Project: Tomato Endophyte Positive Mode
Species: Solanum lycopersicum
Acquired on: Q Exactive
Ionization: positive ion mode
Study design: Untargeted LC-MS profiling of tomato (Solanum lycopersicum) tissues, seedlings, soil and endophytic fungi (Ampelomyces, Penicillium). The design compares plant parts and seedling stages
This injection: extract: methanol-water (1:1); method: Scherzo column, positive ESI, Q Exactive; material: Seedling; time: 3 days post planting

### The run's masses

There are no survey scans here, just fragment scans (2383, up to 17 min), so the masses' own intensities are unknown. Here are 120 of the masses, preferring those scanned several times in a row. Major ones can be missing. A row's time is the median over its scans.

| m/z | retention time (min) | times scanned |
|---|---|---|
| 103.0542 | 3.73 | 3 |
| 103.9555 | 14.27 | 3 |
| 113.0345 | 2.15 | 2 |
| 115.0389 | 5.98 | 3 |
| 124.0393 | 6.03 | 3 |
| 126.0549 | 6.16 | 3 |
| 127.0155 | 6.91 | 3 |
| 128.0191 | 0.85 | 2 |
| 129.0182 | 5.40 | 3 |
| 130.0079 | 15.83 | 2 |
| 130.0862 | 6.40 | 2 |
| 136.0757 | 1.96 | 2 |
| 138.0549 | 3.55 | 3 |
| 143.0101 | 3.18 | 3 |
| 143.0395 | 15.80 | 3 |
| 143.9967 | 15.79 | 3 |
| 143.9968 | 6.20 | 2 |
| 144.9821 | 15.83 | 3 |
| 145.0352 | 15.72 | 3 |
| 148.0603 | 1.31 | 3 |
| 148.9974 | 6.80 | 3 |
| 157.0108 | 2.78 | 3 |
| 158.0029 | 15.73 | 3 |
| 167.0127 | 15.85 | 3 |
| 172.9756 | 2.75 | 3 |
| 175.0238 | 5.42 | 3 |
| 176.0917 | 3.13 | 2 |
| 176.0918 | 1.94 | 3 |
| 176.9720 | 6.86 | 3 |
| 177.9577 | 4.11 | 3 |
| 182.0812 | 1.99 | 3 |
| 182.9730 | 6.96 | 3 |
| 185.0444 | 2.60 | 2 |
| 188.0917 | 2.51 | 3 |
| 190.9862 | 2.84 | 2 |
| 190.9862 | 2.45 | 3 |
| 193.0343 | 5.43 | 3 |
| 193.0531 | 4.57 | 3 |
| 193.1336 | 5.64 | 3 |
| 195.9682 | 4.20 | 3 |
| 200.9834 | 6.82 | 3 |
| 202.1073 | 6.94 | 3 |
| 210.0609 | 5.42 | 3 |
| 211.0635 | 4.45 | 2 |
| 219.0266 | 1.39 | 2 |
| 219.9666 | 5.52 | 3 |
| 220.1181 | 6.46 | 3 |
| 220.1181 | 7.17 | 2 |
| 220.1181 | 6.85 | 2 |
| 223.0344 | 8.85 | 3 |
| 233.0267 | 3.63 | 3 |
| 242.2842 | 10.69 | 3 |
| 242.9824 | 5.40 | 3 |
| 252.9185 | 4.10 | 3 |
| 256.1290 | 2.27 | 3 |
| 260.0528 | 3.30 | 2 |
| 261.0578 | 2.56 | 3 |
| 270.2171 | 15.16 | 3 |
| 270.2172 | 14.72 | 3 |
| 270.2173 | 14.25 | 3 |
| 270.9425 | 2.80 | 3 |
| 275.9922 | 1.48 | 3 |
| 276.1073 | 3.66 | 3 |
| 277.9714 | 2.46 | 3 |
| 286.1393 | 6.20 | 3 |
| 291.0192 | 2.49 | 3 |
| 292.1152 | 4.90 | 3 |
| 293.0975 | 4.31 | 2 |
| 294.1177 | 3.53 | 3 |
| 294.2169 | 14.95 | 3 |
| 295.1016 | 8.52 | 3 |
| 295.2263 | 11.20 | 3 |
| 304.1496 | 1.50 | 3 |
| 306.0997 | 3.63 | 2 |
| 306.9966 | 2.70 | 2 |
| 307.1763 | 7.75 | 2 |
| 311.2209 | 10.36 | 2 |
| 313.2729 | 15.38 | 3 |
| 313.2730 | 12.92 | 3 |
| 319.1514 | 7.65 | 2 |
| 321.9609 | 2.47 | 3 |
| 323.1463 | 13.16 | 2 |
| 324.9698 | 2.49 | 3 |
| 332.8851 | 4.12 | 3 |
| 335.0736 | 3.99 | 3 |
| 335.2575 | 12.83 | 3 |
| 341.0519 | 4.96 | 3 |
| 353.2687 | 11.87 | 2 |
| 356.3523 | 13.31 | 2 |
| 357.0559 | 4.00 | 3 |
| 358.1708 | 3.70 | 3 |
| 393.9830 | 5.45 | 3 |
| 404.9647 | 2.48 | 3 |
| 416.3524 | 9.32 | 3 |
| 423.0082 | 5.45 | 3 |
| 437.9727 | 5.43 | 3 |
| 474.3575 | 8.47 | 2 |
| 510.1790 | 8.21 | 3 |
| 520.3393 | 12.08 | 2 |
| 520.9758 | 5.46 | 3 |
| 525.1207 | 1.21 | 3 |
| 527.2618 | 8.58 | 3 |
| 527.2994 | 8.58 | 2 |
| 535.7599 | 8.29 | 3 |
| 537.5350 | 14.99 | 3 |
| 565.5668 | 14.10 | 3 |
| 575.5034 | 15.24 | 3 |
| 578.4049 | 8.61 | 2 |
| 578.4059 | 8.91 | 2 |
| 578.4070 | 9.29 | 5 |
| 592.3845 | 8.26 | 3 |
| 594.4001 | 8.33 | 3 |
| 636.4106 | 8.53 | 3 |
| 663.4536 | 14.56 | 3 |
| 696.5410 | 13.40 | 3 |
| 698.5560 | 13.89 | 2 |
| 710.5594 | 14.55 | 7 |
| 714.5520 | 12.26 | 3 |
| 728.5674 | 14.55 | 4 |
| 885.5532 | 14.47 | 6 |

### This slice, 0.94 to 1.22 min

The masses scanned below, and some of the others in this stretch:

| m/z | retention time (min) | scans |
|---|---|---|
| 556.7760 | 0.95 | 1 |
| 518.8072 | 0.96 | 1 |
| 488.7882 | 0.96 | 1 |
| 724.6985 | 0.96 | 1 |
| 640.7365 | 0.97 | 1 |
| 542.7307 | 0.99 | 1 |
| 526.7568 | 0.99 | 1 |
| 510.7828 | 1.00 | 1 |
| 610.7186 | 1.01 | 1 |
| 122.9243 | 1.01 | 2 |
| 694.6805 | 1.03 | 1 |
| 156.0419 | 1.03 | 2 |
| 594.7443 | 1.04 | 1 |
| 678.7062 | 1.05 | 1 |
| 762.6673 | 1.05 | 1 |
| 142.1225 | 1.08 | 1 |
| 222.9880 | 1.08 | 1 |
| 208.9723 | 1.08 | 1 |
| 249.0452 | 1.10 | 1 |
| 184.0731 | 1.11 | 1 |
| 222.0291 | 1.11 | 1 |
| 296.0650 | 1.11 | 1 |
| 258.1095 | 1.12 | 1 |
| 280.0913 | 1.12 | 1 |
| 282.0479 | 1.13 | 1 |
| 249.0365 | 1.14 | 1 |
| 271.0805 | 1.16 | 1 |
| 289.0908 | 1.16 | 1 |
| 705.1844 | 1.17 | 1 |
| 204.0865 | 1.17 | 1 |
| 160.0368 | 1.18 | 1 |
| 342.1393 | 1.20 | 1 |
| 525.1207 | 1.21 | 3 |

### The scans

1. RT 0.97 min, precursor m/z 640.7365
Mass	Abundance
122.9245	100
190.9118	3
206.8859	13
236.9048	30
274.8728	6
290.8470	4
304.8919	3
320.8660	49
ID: Reads as inorganic or metal-containing ion.

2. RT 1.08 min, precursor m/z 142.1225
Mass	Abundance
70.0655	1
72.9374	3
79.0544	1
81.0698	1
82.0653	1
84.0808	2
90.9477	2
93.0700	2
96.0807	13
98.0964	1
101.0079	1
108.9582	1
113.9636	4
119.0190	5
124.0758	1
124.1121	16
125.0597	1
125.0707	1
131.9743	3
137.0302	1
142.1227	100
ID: C8H16NO+; most likely C8H15NO as [M+H]+. No structure assigned.
Assigned peaks:
  70.0655 = C4H8N+ (C4H8O lost)
  81.0698 = C6H9+ (C2H7NO lost)
  82.0653 = C5H8N+ (C3H8O lost)
  84.0808 = C5H10N+ (C3H6O lost)
  93.0700 = C7H9+
  96.0807 = C6H10N+ (C2H6O lost)
  98.0964 = C6H12N+ (C2H4O lost)
  124.1121 = C8H14N+ (H2O lost)
  142.1227 = C8H16NO+ (precursor)
Chance of each structure for C8H15NO [M+H]+:
  Tropine, CN1C2CCC1CC(O)C2 (38%)
  8-methyl-8-azabicyclo[3.2.1]octan-2-ol, CN1C2CCC(O)C1CC2 (3%)
  1-(1-methylpiperidin-2-yl)ethanone, CC(=O)C1CCCCN1C (3%)
  something else (56%)

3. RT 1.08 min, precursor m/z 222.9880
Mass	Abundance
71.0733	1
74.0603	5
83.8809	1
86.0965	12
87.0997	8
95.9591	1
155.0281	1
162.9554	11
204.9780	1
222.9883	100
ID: Mass differences fit H2O to 204.9780.

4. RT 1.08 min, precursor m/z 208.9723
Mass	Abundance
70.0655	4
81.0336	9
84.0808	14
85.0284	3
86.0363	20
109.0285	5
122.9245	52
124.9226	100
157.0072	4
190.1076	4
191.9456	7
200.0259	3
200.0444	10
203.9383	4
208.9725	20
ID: Reads as inorganic or metal-containing ion. This scan alone may not settle the call.

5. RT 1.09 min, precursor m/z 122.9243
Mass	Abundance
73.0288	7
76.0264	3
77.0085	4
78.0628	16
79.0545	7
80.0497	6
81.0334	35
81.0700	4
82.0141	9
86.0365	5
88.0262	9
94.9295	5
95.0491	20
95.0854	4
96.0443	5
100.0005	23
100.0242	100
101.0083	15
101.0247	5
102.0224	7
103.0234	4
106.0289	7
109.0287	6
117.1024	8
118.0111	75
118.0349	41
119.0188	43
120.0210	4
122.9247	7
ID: Not annotated.

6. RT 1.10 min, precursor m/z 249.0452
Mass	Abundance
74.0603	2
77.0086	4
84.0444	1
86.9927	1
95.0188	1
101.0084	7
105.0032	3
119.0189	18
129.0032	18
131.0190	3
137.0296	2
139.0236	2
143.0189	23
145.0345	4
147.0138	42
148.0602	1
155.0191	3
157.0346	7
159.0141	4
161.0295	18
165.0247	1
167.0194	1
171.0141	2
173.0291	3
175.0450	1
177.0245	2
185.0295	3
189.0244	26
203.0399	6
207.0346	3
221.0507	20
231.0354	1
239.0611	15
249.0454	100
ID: Mass differences fit CO to 221.0507, CH2O2 to 203.0399, C2H4O2 to 189.0244.

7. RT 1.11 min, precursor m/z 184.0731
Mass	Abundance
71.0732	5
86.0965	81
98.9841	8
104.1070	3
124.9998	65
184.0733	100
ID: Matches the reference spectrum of Phosphocholine. Formula C5H15NO4P, ion [M]+, structure C[N+](C)(C)CCOP(=O)(O)O. Regioisomers cannot be ruled out by MS2.
Assigned peaks:
  86.0965 = C5H12N+ (H3PO4 lost)
  98.9841 = H4O4P+ (C5H11N lost)
  104.1070 = C5H14NO+ choline
  124.9998 = C2H6O4P+ (C3H9N lost)
  184.0733 = C5H15NO4P+ (precursor)

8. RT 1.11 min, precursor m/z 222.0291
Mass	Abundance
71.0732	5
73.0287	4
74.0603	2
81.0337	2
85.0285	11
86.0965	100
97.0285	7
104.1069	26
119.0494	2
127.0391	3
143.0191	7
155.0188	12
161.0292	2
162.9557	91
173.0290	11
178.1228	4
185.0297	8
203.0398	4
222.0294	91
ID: Likely Phosphocholine, C[N+](C)(C)CCOP(=O)([O-])O (C5H14NO4P, [M+K]+).
Assigned peaks:
  86.0965 = C5H12N+
  104.1069 = C5H14NO+ choline
  162.9557 = C2H5KO4P+ (C3H9N lost)
  222.0294 = C5H14KNO4P+ (precursor)
Chance of each structure for C5H14NO4P [M+K]+:
  Phosphocholine, C[N+](C)(C)CCOP(=O)([O-])O (88%)
  something else (12%)

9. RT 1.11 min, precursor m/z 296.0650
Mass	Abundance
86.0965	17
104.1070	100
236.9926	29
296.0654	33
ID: Likely Glycero-3-phosphocholine, C[N+](C)(C)CCOP(=O)([O-])OCC(O)CO (C8H20NO6P, [M+K]+).
Assigned peaks:
  86.0965 = C5H12N+
  104.1070 = C5H14NO+ choline
  236.9926 = C5H11KO6P+ from *CCOP(=O)([O-])OCC(O)CO
  296.0654 = C8H20KNO6P+ (precursor)
Chance of each structure for C8H20NO6P [M+K]+:
  Glycero-3-phosphocholine, C[N+](C)(C)CCOP(=O)([O-])OCC(O)CO (87%)
  something else (13%)

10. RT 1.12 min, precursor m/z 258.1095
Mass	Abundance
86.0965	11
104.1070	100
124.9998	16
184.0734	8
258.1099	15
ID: Elutes with scan 9, and together they fit one molecule, C8H20NO6P, as [M+K]+ there and [M+H]+ here. Without that clue: Ranked ion formulas (unconfirmed): C8H21NO6P+, score 0.57. Assuming C8H21NO6P+: peaks explained: 184.0734 C5H15NO4P+, 124.9998 C2H6O4P+, 104.1070 C5H14NO+, 86.0965 C5H12N+. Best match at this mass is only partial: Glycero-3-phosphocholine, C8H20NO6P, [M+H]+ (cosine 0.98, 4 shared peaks).

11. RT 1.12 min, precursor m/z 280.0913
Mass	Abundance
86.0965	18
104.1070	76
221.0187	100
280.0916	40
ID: Appears at about the same time as scan 9, and together they fit one molecule, C8H20NO6P, as [M+K]+ there and [M+Na]+ here. Glycero-3-phosphocholine, C[N+](C)(C)CCOP(=O)([O-])OCC(O)CO; C8H20NO6P, [M+Na]+. No standard was run.
Assigned peaks:
  86.0965 = C5H12N+
  104.1070 = C5H14NO+ choline
  221.0187 = C5H11NaO6P+ from *CCOP(=O)([O-])OCC(O)CO
  280.0916 = C8H20NNaO6P+ (precursor)
Chance of each structure for C8H20NO6P [M+Na]+:
  Glycero-3-phosphocholine, C[N+](C)(C)CCOP(=O)([O-])OCC(O)CO (98%)
  something else (2%)

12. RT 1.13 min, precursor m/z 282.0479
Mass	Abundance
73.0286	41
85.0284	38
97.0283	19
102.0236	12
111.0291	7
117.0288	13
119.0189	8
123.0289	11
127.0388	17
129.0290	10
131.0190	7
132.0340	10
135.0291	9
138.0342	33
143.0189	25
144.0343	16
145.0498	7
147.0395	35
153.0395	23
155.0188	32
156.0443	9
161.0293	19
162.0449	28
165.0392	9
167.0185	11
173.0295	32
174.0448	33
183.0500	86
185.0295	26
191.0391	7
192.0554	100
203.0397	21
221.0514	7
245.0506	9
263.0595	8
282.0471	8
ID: Fragments with one fitting formula: 85.0284 C4H5O2+, 73.0286 C3H5O2+.

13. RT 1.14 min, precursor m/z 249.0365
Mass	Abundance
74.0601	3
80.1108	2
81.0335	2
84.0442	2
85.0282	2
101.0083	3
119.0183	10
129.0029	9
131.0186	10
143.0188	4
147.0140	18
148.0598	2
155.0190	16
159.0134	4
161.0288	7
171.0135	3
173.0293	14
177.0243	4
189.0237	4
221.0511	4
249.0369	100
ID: Tentative composition C10H10NaO6+. This ion alone may not settle the call.

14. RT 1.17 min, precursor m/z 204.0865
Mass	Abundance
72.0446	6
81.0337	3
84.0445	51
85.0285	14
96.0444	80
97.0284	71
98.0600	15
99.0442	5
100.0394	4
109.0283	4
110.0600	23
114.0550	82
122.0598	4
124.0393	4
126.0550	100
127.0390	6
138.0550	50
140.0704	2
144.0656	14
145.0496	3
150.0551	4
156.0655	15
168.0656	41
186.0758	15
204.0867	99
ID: The ion is C8H14NO5+.
Assigned peaks:
  72.0446 = C3H6NO+
  84.0445 = C4H6NO+
  85.0285 = C4H5O2+
  96.0444 = C5H6NO+
  97.0284 = C5H5O2+
  98.0600 = C5H8NO+
  99.0442 = C5H7O2+
  109.0283 = C6H5O2+
  110.0600 = C6H8NO+ (C2H6O4 lost)
  114.0550 = C5H8NO2+ (C3H6O3 lost)
  122.0598 = C7H8NO+
  124.0393 = C6H6NO2+
  126.0550 = C6H8NO2+ (C2H6O3 lost)
  127.0390 = C6H7O3+ (C2H7NO2 lost)
  138.0550 = C7H8NO2+
  144.0656 = C6H10NO3+ (C2H4O2 lost)
  156.0655 = C7H10NO3+ (CH4O2 lost)
  168.0656 = C8H10NO3+ (2 H2O lost)
  186.0758 = C8H12NO4+ (H2O lost)
  204.0867 = C8H14NO5+ (precursor)

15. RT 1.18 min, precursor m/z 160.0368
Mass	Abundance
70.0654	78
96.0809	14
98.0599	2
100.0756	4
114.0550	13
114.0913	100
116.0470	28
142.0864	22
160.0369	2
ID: The ion is C7H7NNaO2+. This scan alone may not settle the call. Much of the strong signal is not assigned to this ion.

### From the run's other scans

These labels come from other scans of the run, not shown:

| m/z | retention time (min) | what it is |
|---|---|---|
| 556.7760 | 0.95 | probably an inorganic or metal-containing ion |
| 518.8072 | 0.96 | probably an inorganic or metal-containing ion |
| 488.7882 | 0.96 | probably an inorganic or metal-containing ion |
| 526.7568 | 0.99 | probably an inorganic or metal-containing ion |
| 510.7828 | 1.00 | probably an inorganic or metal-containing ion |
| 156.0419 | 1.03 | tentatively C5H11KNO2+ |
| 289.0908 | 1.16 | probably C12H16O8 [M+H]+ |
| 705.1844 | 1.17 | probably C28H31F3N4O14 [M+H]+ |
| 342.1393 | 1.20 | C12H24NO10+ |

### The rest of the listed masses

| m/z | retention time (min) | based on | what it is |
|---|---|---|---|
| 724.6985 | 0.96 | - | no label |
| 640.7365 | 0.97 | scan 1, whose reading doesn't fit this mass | no label |
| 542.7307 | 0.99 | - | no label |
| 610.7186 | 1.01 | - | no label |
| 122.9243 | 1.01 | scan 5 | no label |
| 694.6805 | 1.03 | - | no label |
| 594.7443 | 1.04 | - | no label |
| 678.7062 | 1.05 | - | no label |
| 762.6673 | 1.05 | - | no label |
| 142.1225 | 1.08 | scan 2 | probably C8H15NO [M+H]+ |
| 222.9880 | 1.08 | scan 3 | no label |
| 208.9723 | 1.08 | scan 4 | probably an inorganic or metal-containing ion |
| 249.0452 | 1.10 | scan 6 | no label |
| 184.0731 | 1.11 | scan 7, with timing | putatively Phosphocholine, C5H15NO4P [M]+, though it may just be [M+H]+ of the molecule that gives 222.0291 (likely Phosphocholine) |
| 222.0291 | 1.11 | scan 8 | likely Phosphocholine, C5H14NO4P [M+K]+ |
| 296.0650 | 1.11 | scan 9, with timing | probably [M+K]+ of the molecule that gives 280.0913 (Glycero-3-phosphocholine) |
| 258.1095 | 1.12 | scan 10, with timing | probably [M+H]+ of the molecule that gives 280.0913 (Glycero-3-phosphocholine) |
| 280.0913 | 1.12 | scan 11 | Glycero-3-phosphocholine, C8H20NO6P [M+Na]+ |
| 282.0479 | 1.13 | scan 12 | no label |
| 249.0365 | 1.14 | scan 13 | tentatively C10H10NaO6+ |
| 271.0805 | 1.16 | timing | probably [M+H-H2O]+ of the molecule that gives 289.0908 (C12H16O8) |
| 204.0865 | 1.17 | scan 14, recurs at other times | C8H14NO5+ (perhaps background, or a peak's tail) |
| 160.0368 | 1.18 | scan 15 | probably C7H7NNaO2+ (the spectrum may be mixed) |
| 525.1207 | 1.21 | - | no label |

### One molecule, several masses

- At 1.12 min, 3 masses probably come from one molecule, Glycero-3-phosphocholine (C8H20NO6P): 280.0913 [M+Na]+, 258.1095 [M+H]+ and 296.0650 [M+K]+.
- At 1.16 min, 2 masses probably come from one molecule, C12H16O8: 289.0908 [M+H]+ and 271.0805 [M+H-H2O]+.